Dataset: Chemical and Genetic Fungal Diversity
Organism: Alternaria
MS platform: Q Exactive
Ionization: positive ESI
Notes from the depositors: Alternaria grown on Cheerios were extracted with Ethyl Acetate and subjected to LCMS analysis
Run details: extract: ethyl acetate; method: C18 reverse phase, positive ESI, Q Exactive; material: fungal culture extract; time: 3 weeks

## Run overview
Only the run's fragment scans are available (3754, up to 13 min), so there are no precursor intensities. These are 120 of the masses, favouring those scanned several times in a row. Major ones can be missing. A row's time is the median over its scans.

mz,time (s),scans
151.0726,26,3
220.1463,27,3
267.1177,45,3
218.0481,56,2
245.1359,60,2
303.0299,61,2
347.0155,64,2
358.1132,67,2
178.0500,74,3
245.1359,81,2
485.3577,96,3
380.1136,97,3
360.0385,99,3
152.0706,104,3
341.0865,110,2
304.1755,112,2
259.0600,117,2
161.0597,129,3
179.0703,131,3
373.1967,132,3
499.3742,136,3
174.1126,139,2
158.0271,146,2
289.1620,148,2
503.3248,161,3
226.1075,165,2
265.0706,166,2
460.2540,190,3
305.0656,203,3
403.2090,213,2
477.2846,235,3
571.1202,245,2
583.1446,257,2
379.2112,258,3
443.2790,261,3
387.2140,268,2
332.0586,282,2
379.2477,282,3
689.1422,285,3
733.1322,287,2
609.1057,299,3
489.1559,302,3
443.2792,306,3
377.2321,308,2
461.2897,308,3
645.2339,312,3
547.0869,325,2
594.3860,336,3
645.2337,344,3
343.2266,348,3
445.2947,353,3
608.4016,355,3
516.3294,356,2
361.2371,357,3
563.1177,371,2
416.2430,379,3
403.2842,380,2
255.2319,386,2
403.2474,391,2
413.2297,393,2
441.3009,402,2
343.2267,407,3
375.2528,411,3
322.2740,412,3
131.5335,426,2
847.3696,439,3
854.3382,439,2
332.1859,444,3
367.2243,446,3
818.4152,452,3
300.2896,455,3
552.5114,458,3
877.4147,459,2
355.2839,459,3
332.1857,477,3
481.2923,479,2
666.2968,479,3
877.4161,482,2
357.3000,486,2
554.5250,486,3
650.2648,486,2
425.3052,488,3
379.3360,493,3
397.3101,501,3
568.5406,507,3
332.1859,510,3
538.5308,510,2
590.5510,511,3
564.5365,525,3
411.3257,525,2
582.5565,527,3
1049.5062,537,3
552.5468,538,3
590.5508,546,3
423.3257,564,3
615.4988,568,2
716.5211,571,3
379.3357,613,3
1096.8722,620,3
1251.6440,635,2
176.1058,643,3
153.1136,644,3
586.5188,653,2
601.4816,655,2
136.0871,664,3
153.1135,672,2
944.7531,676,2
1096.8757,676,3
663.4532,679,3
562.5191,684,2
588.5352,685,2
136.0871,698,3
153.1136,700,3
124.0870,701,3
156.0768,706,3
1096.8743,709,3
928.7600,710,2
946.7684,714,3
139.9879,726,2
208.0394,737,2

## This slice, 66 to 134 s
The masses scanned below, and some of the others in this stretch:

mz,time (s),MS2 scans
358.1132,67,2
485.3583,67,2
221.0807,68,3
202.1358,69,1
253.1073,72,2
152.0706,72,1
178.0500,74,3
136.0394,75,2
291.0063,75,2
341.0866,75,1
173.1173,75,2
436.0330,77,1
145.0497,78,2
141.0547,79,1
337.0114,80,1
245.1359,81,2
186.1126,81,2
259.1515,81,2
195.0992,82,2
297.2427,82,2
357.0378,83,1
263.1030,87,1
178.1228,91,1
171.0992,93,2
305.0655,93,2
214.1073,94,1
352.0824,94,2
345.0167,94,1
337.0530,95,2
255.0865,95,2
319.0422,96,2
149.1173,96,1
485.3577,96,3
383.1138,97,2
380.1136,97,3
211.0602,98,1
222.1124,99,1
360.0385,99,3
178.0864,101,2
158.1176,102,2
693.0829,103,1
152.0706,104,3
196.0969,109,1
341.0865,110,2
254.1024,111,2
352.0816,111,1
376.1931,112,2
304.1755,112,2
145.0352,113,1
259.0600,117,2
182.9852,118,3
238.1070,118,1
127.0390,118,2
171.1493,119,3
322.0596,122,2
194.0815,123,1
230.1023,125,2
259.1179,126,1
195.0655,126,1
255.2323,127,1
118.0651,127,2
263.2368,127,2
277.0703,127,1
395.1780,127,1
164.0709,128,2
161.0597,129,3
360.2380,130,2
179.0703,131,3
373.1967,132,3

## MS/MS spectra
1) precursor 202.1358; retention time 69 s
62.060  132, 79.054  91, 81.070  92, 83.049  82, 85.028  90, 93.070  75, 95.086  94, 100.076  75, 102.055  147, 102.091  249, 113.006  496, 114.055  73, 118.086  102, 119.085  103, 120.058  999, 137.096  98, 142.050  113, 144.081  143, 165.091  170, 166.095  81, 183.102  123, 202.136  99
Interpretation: By mass alone: 144.081 C10H10N+, 137.096 C9H13O+, 119.085 C9H11+, 95.086 C7H11+, 93.070 C7H9+, 81.070 C6H9+, 79.054 C6H7+.

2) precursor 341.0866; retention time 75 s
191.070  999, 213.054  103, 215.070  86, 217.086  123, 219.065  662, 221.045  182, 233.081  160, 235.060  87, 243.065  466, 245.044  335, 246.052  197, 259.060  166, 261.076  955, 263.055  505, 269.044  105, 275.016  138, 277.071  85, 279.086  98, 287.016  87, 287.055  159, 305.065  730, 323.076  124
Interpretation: Ion formula C15H17O9+; adduct and structure open.
Peak assignments:
- 323.076 C15H15O8+ (H2O lost)
- 305.065 C15H13O7+ (2 H2O lost)
- 287.055 C15H11O6+ (3 H2O lost)
- 279.086 C14H15O6+ (CH2O3 lost)
- 277.071 C14H13O6+ (CH2O2 + H2O lost)
- 269.044 C15H9O5+
- 263.055 C13H11O6+ (C2H6O3 lost)
- 261.076 C14H13O5+ (CH4O4 lost)
- 259.060 C14H11O5+
- 246.052 C13H10O5+•
- 245.044 C13H9O5+
- 243.065 C14H11O4+
- 235.060 C12H11O5+
- 233.081 C13H13O4+
- 221.045 C11H9O5+
- 219.065 C12H11O4+
- 217.086 C13H13O3+
- 215.070 C13H11O3+
- 213.054 C13H9O3+
- 191.070 C11H11O3+

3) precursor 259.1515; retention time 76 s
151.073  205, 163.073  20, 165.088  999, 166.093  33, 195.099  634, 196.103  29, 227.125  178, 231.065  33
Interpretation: Likely formula C9H18N6O3 ([M+H]+, ion C9H19N6O3+). Likely class: Triazines.
Peak assignments:
- 227.125 C8H15N6O2+ (CH4O lost)
- 195.099 C7H11N6O+
- 165.088 C6H9N6+
Ranked candidates for C9H18N6O3 [M+H]+:
- COCNc1nc(NCOC)nc(NCOC)n1 45%
- COCNc1nc(N)nc(N(COC)COC)n1 24%
- none of these 31%

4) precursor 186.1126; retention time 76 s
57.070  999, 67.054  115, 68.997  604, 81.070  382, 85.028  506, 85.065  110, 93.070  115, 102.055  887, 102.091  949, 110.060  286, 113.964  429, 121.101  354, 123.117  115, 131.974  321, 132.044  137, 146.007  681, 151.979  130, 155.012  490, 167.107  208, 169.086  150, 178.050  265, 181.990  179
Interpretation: Ion formula C9H16NO3+; adduct and structure open.
Peak assignments:
- 169.086 C9H13O3+ (NH3 lost)
- 93.070 C7H9+ (C2H7NO3 lost)
- 85.065 C5H9O+
- 85.028 C4H5O2+
- 81.070 C6H9+
- 68.997 C3HO2+
- 67.054 C5H7+
- 57.070 C4H9+

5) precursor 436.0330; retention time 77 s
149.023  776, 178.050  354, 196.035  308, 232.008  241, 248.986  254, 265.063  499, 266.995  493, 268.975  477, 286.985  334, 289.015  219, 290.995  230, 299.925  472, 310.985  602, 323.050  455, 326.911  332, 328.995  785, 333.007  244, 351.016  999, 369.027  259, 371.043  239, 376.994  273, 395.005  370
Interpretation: Unassigned.

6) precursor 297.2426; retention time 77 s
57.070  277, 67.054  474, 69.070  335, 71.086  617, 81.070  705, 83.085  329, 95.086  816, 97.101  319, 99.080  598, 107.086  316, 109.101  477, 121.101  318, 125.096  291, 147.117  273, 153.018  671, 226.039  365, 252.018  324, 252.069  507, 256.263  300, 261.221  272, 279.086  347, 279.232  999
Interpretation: Ion formula C18H33O3+; adduct and structure open.
Peak assignments:
- 279.232 C18H31O2+ (H2O lost)
- 261.221 C18H29O+ (2 H2O lost)
- 147.117 C11H15+
- 125.096 C8H13O+
- 121.101 C9H13+
- 109.101 C8H13+
- 107.086 C8H11+
- 99.080 C6H11O+
- 97.101 C7H13+
- 95.086 C7H11+
- 83.085 C6H11+
- 81.070 C6H9+
- 71.086 C5H11+
- 69.070 C5H9+
- 67.054 C5H7+
- 57.070 C4H9+

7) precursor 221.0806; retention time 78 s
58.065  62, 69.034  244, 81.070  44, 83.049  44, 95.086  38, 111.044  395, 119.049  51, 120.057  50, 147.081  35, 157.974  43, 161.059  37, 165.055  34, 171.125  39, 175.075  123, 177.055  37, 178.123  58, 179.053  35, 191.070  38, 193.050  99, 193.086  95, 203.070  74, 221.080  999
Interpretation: Ion formula C12H13O4+; adduct and structure open.
Peak assignments:
- 221.080 C12H13O4+ (precursor)
- 203.070 C12H11O3+ (H2O lost)
- 193.086 C11H13O3+ (CO lost)
- 193.050 C10H9O4+ (C2H4 lost)
- 191.070 C11H11O3+ (CH2O lost)
- 177.055 C10H9O3+ (C2H4O lost)
- 175.075 C11H11O2+ (CH2O2 lost)
- 165.055 C9H9O3+ (C3H4O lost)
- 161.059 C10H9O2+ (C2H4O2 lost)
- 147.081 C10H11O+ (C2H2O3 lost)
- 120.057 C8H8O+•
- 119.049 C8H7O+
- 111.044 C6H7O2+
- 83.049 C5H7O+
- 81.070 C6H9+
- 69.034 C4H5O+

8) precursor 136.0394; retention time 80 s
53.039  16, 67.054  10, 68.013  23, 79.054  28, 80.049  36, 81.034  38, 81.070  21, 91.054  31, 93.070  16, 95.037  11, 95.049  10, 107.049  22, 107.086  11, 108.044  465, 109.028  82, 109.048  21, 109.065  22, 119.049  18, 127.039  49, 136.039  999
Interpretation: Ion formula C7H6NO2+; adduct and structure open.
Peak assignments:
- 136.039 C7H6NO2+ (precursor)
- 109.028 C6H5O2+ (HCN lost)
- 108.044 C6H6NO+ (CO lost)
- 81.034 C5H5O+ (C2HNO lost)
- 80.049 C5H6N+ (C2O2 lost)
- 68.013 C3H2NO+ (C4H4O lost)

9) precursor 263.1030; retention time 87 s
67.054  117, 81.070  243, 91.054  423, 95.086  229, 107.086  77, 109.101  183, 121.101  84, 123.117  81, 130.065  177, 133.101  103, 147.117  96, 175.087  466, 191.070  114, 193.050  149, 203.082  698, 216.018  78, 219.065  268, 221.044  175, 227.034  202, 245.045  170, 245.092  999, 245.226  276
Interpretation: Likely formula C13H14N2O4 ([M+H]+, ion C13H15N2O4+). Likely class: Carboxylic acids and derivatives.
Peak assignments:
- 245.092 C13H13N2O3+ (H2O lost)
- 219.065 C12H11O4+ (CH4N2 lost)
- 203.082 C11H11N2O2+ (C2H4O2 lost)
- 193.050 C10H9O4+ (C3H6N2 lost)
- 191.070 C11H11O3+ (C2H4N2O lost)
- 175.087 C10H11N2O+ (C3H4O3 lost)
- 147.117 C11H15+
- 133.101 C10H13+
- 130.065 C9H8N+
- 121.101 C9H13+
- 107.086 C8H11+
- 95.086 C7H11+
- 91.054 C7H7+
- 81.070 C6H9+
- 67.054 C5H7+
Ranked candidates for C13H14N2O4 [M+H]+:
- O=C(O)CC1NC(=O)C(Cc2ccccc2)NC1=O 46%
- none of these 54%

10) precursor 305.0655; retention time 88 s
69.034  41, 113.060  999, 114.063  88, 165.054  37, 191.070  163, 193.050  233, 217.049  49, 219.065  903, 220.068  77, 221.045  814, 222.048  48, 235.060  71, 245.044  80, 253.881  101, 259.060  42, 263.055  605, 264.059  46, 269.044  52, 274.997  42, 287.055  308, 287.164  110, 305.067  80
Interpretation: Ion formula C15H13O7+; adduct and structure open.
Peak assignments:
- 305.067 C15H13O7+ (precursor)
- 287.055 C15H11O6+ (H2O lost)
- 269.044 C15H9O5+ (2 H2O lost)
- 263.055 C13H11O6+ (C2H2O lost)
- 259.060 C14H11O5+ (CH2O2 lost)
- 245.044 C13H9O5+ (C2H4O2 lost)
- 235.060 C12H11O5+ (C3H2O2 lost)
- 221.045 C11H9O5+ (C4H4O2 lost)
- 219.065 C12H11O4+ (C3H2O3 lost)
- 217.049 C12H9O4+ (C3H4O3 lost)
- 193.050 C10H9O4+
- 191.070 C11H11O3+
- 69.034 C4H5O+

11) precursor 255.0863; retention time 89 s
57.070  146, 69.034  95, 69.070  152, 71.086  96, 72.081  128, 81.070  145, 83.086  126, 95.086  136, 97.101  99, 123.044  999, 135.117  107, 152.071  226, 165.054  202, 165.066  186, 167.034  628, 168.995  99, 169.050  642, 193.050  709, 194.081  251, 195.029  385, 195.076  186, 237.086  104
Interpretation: Likely formula C12H14O6 ([M+H]+, ion C12H15O6+).
Peak assignments:
- 195.029 C9H7O5+ (C3H8O lost)
- 193.050 C10H9O4+ (C2H6O2 lost)
- 169.050 C8H9O4+ (C4H6O2 lost)
- 167.034 C8H7O4+ (C4H8O2 lost)
- 165.054 C9H9O3+ (C3H6O3 lost)
- 123.044 C7H7O2+
- 95.086 C7H11+
- 83.086 C6H11+
- 81.070 C6H9+
- 71.086 C5H11+
- 69.070 C5H9+
- 69.034 C4H5O+
- 57.070 C4H9+
Ranked candidates for C12H14O6 [M+H]+:
- CC(O)CC(=O)c1c(O)cc(O)cc1CC(=O)O (in silico) 11%
- none of these 89%

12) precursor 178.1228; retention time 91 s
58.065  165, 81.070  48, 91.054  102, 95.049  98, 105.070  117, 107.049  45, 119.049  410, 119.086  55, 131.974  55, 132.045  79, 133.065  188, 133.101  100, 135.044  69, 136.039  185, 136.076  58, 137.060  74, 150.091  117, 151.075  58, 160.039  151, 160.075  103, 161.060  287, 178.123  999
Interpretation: Ion formula C11H16NO+; adduct and structure open.
Peak assignments:
- 178.123 C11H16NO+ (precursor)
- 150.091 C9H12NO+ (C2H4 lost)
- 136.076 C8H10NO+ (C3H6 lost)
- 133.101 C10H13+ (CH3NO lost)
- 133.065 C9H9O+ (C2H7N lost)
- 119.086 C9H11+ (C2H5NO lost)
- 119.049 C8H7O+ (C3H9N lost)
- 107.049 C7H7O+ (C4H9N lost)
- 105.070 C8H9+ (C3H7NO lost)
- 95.049 C6H7O+ (C5H9N lost)
- 91.054 C7H7+ (C4H9NO lost)
- 81.070 C6H9+ (C5H7NO lost)
- 58.065 C3H8N+
Ranked candidates for C11H16NO [M]+:
- (2-formylphenyl)methyl-trimethylazanium, C[N+](C)(C)Cc1ccccc1C=O 25%
- trimethyl(phenacyl)azanium, C[N+](C)(C)CC(=O)c1ccccc1 4%
- (3-formylphenyl)methyl-trimethylazanium, C[N+](C)(C)Cc1cccc(C=O)c1 3%
- none of these 68%

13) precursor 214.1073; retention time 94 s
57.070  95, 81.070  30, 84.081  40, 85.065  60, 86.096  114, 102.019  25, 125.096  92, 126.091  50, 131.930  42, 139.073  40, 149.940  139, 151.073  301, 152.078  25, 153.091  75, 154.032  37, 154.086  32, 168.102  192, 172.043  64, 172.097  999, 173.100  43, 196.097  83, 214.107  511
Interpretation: Ion formula C10H16NO4+; adduct and structure open.
Peak assignments:
- 214.107 C10H16NO4+ (precursor)
- 196.097 C10H14NO3+ (H2O lost)
- 172.097 C8H14NO3+ (C2H2O lost)
- 168.102 C9H14NO2+ (CH2O2 lost)
- 153.091 C9H13O2+ (CH3NO2 lost)
- 126.091 C7H12NO+ (C3H4O3 lost)
- 125.096 C8H13O+ (C2H3NO3 lost)
- 86.096 C5H12N+
- 85.065 C5H9O+
- 57.070 C4H9+

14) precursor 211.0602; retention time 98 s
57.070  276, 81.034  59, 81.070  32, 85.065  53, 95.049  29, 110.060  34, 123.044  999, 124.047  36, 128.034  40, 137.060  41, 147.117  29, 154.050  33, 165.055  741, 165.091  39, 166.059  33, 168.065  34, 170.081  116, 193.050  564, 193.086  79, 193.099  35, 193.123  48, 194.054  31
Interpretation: Likely formula C10H10O5 ([M+H]+, ion C10H11O5+).
Peak assignments:
- 193.050 C10H9O4+ (H2O lost)
- 165.055 C9H9O3+ (CH2O2 lost)
- 137.060 C8H9O2+ (C2H2O3 lost)
- 123.044 C7H7O2+ (C3H4O3 lost)
- 81.034 C5H5O+

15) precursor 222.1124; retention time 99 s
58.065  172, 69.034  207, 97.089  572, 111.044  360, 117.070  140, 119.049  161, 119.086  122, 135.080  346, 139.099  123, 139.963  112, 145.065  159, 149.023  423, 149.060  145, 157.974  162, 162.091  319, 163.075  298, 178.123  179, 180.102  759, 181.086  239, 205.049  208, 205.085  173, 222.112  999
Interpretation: Ion formula C12H16NO3+; adduct and structure open.
Peak assignments:
- 222.112 C12H16NO3+ (precursor)
- 205.085 C12H13O3+ (NH3 lost)
- 181.086 C10H13O3+ (C2H3N lost)
- 180.102 C10H14NO2+ (C2H2O lost)
- 178.123 C11H16NO+ (CO2 lost)
- 163.075 C10H11O2+ (C2H5NO lost)
- 162.091 C10H12NO+ (C2H4O2 lost)
- 149.060 C9H9O2+ (C3H7NO lost)
- 149.023 C8H5O3+ (C4H11N lost)
- 145.065 C10H9O+ (C2H7NO2 lost)
- 135.080 C9H11O+ (C3H5NO2 lost)
- 119.086 C9H11+
- 119.049 C8H7O+
- 117.070 C9H9+
- 111.044 C6H7O2+
- 69.034 C4H5O+
- 58.065 C3H8N+

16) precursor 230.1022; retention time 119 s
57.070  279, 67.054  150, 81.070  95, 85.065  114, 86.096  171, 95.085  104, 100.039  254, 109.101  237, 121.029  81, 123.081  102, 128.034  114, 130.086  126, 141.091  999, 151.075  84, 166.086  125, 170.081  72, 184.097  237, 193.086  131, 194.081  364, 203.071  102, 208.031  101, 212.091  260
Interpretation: Likely formula C10H15NO5 ([M+H]+, ion C10H16NO5+).
Peak assignments:
- 212.091 C10H14NO4+ (H2O lost)
- 194.081 C10H12NO3+ (2 H2O lost)
- 184.097 C9H14NO3+ (CH2O2 lost)
- 170.081 C8H12NO3+ (C2H4O2 lost)
- 166.086 C9H12NO2+ (CH2O2 + H2O lost)
- 151.075 C9H11O2+ (CH5NO3 lost)
- 141.091 C8H13O2+ (C2H3NO3 lost)
- 130.086 C6H12NO2+
- 128.034 C5H6NO3+
- 123.081 C8H11O+
- 121.029 C7H5O2+
- 109.101 C8H13+
- 100.039 C4H6NO2+
- 95.085 C7H11+
- 86.096 C5H12N+
- 85.065 C5H9O+
- 81.070 C6H9+
- 67.054 C5H7+
- 57.070 C4H9+

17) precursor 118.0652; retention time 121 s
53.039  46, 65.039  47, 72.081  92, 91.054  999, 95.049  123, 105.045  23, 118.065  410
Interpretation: Ion formula C8H8N+; adduct and structure open.
Peak assignments:
- 118.065 C8H8N+ (precursor)
- 91.054 C7H7+ (HCN lost)
- 65.039 C5H5+ (C3H3N lost)
- 53.039 C4H5+ (C4H3N lost)

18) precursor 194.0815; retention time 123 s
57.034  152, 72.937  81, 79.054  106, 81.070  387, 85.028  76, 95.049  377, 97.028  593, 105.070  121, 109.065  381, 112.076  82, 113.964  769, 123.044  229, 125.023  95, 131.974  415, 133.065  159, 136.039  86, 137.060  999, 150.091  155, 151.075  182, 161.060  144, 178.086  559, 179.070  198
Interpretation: Ion formula C10H12NO3+; adduct and structure open.
Peak assignments:
- 151.075 C9H11O2+ (HNCO lost)
- 150.091 C9H12NO+ (CO2 lost)
- 137.060 C8H9O2+ (C2H3NO lost)
- 136.039 C7H6NO2+ (C3H6O lost)
- 133.065 C9H9O+ (CH3NO2 lost)
- 125.023 C6H5O3+ (C4H7N lost)
- 123.044 C7H7O2+ (C3H5NO lost)
- 112.076 C6H10NO+ (C4H2O2 lost)
- 109.065 C7H9O+ (C3H3NO2 lost)
- 105.070 C8H9+ (C2H3NO3 lost)
- 97.028 C5H5O2+ (C5H7NO lost)
- 95.049 C6H7O+ (C4H5NO2 lost)
- 85.028 C4H5O2+
- 81.070 C6H9+
- 79.054 C6H7+
- 57.034 C3H5O+

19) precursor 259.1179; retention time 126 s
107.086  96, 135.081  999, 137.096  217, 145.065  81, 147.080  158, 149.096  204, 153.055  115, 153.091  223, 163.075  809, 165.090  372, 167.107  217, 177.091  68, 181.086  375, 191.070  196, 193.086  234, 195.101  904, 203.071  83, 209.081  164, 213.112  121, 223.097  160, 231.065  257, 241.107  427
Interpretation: Likely formula C12H18O6 ([M+H]+, ion C12H19O6+).
Peak assignments:
- 241.107 C12H17O5+ (H2O lost)
- 223.097 C12H15O4+ (2 H2O lost)
- 213.112 C11H17O4+ (CH2O2 lost)
- 209.081 C11H13O4+
- 195.101 C11H15O3+ (CH2O2 + H2O lost)
- 193.086 C11H13O3+
- 191.070 C11H11O3+
- 181.086 C10H13O3+ (C2H6O3 lost)
- 177.091 C11H13O2+
- 167.107 C10H15O2+ (C2H4O4 lost)
- 163.075 C10H11O2+
- 153.091 C9H13O2+
- 153.055 C8H9O3+
- 149.096 C10H13O+
- 147.080 C10H11O+
- 145.065 C10H9O+
- 137.096 C9H13O+
- 135.081 C9H11O+
- 107.086 C8H11+

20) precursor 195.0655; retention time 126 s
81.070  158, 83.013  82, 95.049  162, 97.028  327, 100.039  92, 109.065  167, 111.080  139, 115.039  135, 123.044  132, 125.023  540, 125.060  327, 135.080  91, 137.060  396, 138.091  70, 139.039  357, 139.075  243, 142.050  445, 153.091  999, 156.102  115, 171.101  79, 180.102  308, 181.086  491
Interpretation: Likely formula C10H10O4 ([M+H]+, ion C10H11O4+).
Peak assignments:
- 139.075 C8H11O2+ (C2O2 lost)
- 139.039 C7H7O3+ (C3H4O lost)
- 137.060 C8H9O2+ (C2H2O2 lost)
- 125.060 C7H9O2+ (C3H2O2 lost)
- 125.023 C6H5O3+ (C4H6O lost)
- 123.044 C7H7O2+ (C3H4O2 lost)
- 115.039 C5H7O3+ (C5H4O lost)
- 111.080 C7H11O+ (C3O3 lost)
- 109.065 C7H9O+ (C3H2O3 lost)
- 97.028 C5H5O2+ (C5H6O2 lost)
- 95.049 C6H7O+
- 83.013 C4H3O2+
- 81.070 C6H9+

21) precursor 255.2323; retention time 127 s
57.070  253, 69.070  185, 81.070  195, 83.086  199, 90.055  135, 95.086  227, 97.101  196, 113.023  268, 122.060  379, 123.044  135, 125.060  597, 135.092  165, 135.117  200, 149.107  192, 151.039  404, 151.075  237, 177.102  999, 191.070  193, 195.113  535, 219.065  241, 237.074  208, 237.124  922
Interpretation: Ion formula C16H31O2+; adduct and structure open. This scan alone may not settle the call. Some main peaks are unassigned, so the spectrum may be mixed.

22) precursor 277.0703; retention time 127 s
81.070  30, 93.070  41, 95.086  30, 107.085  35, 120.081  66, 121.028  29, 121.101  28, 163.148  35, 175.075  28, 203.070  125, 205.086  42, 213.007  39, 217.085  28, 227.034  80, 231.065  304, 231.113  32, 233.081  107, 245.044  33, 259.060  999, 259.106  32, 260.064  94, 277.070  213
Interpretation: Likely formula C14H12O6 ([M+H]+, ion C14H13O6+).
Peak assignments:
- 277.070 C14H13O6+ (precursor)
- 259.060 C14H11O5+ (H2O lost)
- 233.081 C13H13O4+ (CO2 lost)
- 231.065 C13H11O4+ (CH2O2 lost)
- 227.034 C13H7O4+
- 205.086 C12H13O3+ (C2O3 lost)
- 203.070 C12H11O3+ (C2H2O3 lost)
- 93.070 C7H9+

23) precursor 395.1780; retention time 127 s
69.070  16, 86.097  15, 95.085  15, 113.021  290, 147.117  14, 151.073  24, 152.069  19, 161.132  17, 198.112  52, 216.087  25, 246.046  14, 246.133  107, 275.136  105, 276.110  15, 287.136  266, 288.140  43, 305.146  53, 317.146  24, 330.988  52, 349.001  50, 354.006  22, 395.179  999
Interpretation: Tentative composition C17H28N2NaO7+.
Peak assignments:
- 395.179 C17H28N2NaO7+ (precursor)
- 287.136 C14H20N2NaO3+
- 275.136 C13H20N2NaO3+
- 246.133 C11H20NO5+
- 216.087 C9H14NO5+
- 198.112 C10H16NO3+
- 161.132 C12H17+
- 152.069 C6H11NNaO2+
- 151.073 C7H12NaO2+
- 147.117 C11H15+
- 113.021 C3H6NaO3+
- 95.085 C7H11+
- 86.097 C5H12N+
- 69.070 C5H9+

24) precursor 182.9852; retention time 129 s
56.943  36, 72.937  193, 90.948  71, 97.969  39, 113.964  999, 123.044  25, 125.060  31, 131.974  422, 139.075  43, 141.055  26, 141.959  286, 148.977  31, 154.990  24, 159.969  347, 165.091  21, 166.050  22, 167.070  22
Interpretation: Likely inorganic or metal-containing ion.

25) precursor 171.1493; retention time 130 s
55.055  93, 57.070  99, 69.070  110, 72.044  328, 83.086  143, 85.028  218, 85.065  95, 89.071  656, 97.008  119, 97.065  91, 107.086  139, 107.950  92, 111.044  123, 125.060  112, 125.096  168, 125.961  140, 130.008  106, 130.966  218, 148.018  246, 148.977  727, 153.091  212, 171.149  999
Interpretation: Tentative composition C9H19N2O+.

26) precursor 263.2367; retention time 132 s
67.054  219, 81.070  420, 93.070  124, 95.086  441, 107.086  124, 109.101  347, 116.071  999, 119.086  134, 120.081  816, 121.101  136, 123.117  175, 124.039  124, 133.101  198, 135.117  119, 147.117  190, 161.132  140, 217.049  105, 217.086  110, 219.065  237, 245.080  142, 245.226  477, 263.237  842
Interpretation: Mass differences fit H2O to 245.226. By mass alone: 161.132 C12H17+, 147.117 C11H15+, 135.117 C10H15+, 133.101 C10H13+, 123.117 C9H15+, 121.101 C9H13+, 119.086 C9H11+, 109.101 C8H13+, 107.086 C8H11+, 95.086 C7H11+, 93.070 C7H9+, 81.070 C6H9+, 67.054 C5H7+.

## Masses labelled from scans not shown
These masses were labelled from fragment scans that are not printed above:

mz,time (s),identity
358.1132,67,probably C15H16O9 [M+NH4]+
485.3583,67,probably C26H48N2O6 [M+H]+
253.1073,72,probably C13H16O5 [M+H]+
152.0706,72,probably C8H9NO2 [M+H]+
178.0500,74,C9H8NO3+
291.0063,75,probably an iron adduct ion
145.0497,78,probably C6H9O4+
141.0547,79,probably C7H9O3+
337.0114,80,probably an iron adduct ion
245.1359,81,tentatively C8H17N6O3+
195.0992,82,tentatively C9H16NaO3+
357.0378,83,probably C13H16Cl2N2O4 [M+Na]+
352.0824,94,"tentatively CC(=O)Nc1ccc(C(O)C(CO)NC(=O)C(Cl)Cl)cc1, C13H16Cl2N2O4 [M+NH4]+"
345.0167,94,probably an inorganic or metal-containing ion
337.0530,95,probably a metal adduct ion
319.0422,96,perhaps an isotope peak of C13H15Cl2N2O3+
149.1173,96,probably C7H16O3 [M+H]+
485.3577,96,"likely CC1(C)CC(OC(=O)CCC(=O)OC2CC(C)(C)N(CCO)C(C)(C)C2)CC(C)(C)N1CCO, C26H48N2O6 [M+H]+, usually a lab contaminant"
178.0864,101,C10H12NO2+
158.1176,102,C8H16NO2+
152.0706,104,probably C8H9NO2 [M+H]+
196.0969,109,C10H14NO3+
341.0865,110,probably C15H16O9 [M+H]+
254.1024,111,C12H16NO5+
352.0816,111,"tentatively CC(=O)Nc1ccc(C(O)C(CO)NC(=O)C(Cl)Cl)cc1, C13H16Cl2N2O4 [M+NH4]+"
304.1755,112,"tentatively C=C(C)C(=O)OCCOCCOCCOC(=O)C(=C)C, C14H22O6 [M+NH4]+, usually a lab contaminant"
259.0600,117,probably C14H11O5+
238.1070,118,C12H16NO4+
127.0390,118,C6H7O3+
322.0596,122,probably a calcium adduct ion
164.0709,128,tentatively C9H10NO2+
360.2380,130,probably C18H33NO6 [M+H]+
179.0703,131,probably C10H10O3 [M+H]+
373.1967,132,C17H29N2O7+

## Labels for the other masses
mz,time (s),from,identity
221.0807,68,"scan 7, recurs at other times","C12H13O4+ (perhaps background, or a peak's tail)"
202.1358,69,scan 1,not assigned
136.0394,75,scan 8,C7H6NO2+
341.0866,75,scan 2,C15H17O9+
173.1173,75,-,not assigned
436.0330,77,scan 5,not assigned
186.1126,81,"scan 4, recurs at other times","C9H16NO3+ (perhaps background, or a peak's tail)"
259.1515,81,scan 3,probably C9H18N6O3 [M+H]+
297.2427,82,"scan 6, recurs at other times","C18H33O3+ (perhaps background, or a peak's tail)"
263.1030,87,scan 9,probably C13H14N2O4 [M+H]+
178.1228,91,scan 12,C11H16NO+
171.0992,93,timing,probably [M+Na]+ of the molecule that gives 149.1173 (C7H16O3)
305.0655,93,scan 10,C15H13O7+
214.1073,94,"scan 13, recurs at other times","C10H16NO4+ (perhaps background, or a peak's tail)"
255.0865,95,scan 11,probably C12H14O6 [M+H]+
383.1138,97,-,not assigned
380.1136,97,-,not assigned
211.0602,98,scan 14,probably C10H10O5 [M+H]+
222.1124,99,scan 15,C12H16NO3+
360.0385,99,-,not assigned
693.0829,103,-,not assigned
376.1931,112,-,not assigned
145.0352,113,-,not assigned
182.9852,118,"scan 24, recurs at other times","probably an inorganic or metal-containing ion (perhaps background, or a peak's tail)"
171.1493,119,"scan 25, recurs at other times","tentatively C9H19N2O+ (perhaps background, or a peak's tail)"
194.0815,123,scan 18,C10H12NO3+
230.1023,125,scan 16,probably C10H15NO5 [M+H]+
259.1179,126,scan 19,probably C12H18O6 [M+H]+
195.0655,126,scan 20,probably C10H10O4 [M+H]+
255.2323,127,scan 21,probably C16H31O2+ (the spectrum may be mixed)
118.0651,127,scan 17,C8H8N+
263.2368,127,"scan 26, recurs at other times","not assigned (perhaps background, or a peak's tail)"
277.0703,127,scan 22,probably C14H12O6 [M+H]+
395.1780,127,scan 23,tentatively C17H28N2NaO7+
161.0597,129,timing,probably [M+H-H2O]+ of the molecule that gives 179.0703 (C10H10O3)

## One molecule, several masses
- At 96 s, 2 masses probably come from one molecule, C7H16O3: 149.1173 [M+H]+ and 171.0992 [M+Na]+.
- At 131 s, 2 masses probably come from one molecule, C10H10O3: 179.0703 [M+H]+ and 161.0597 [M+H-H2O]+.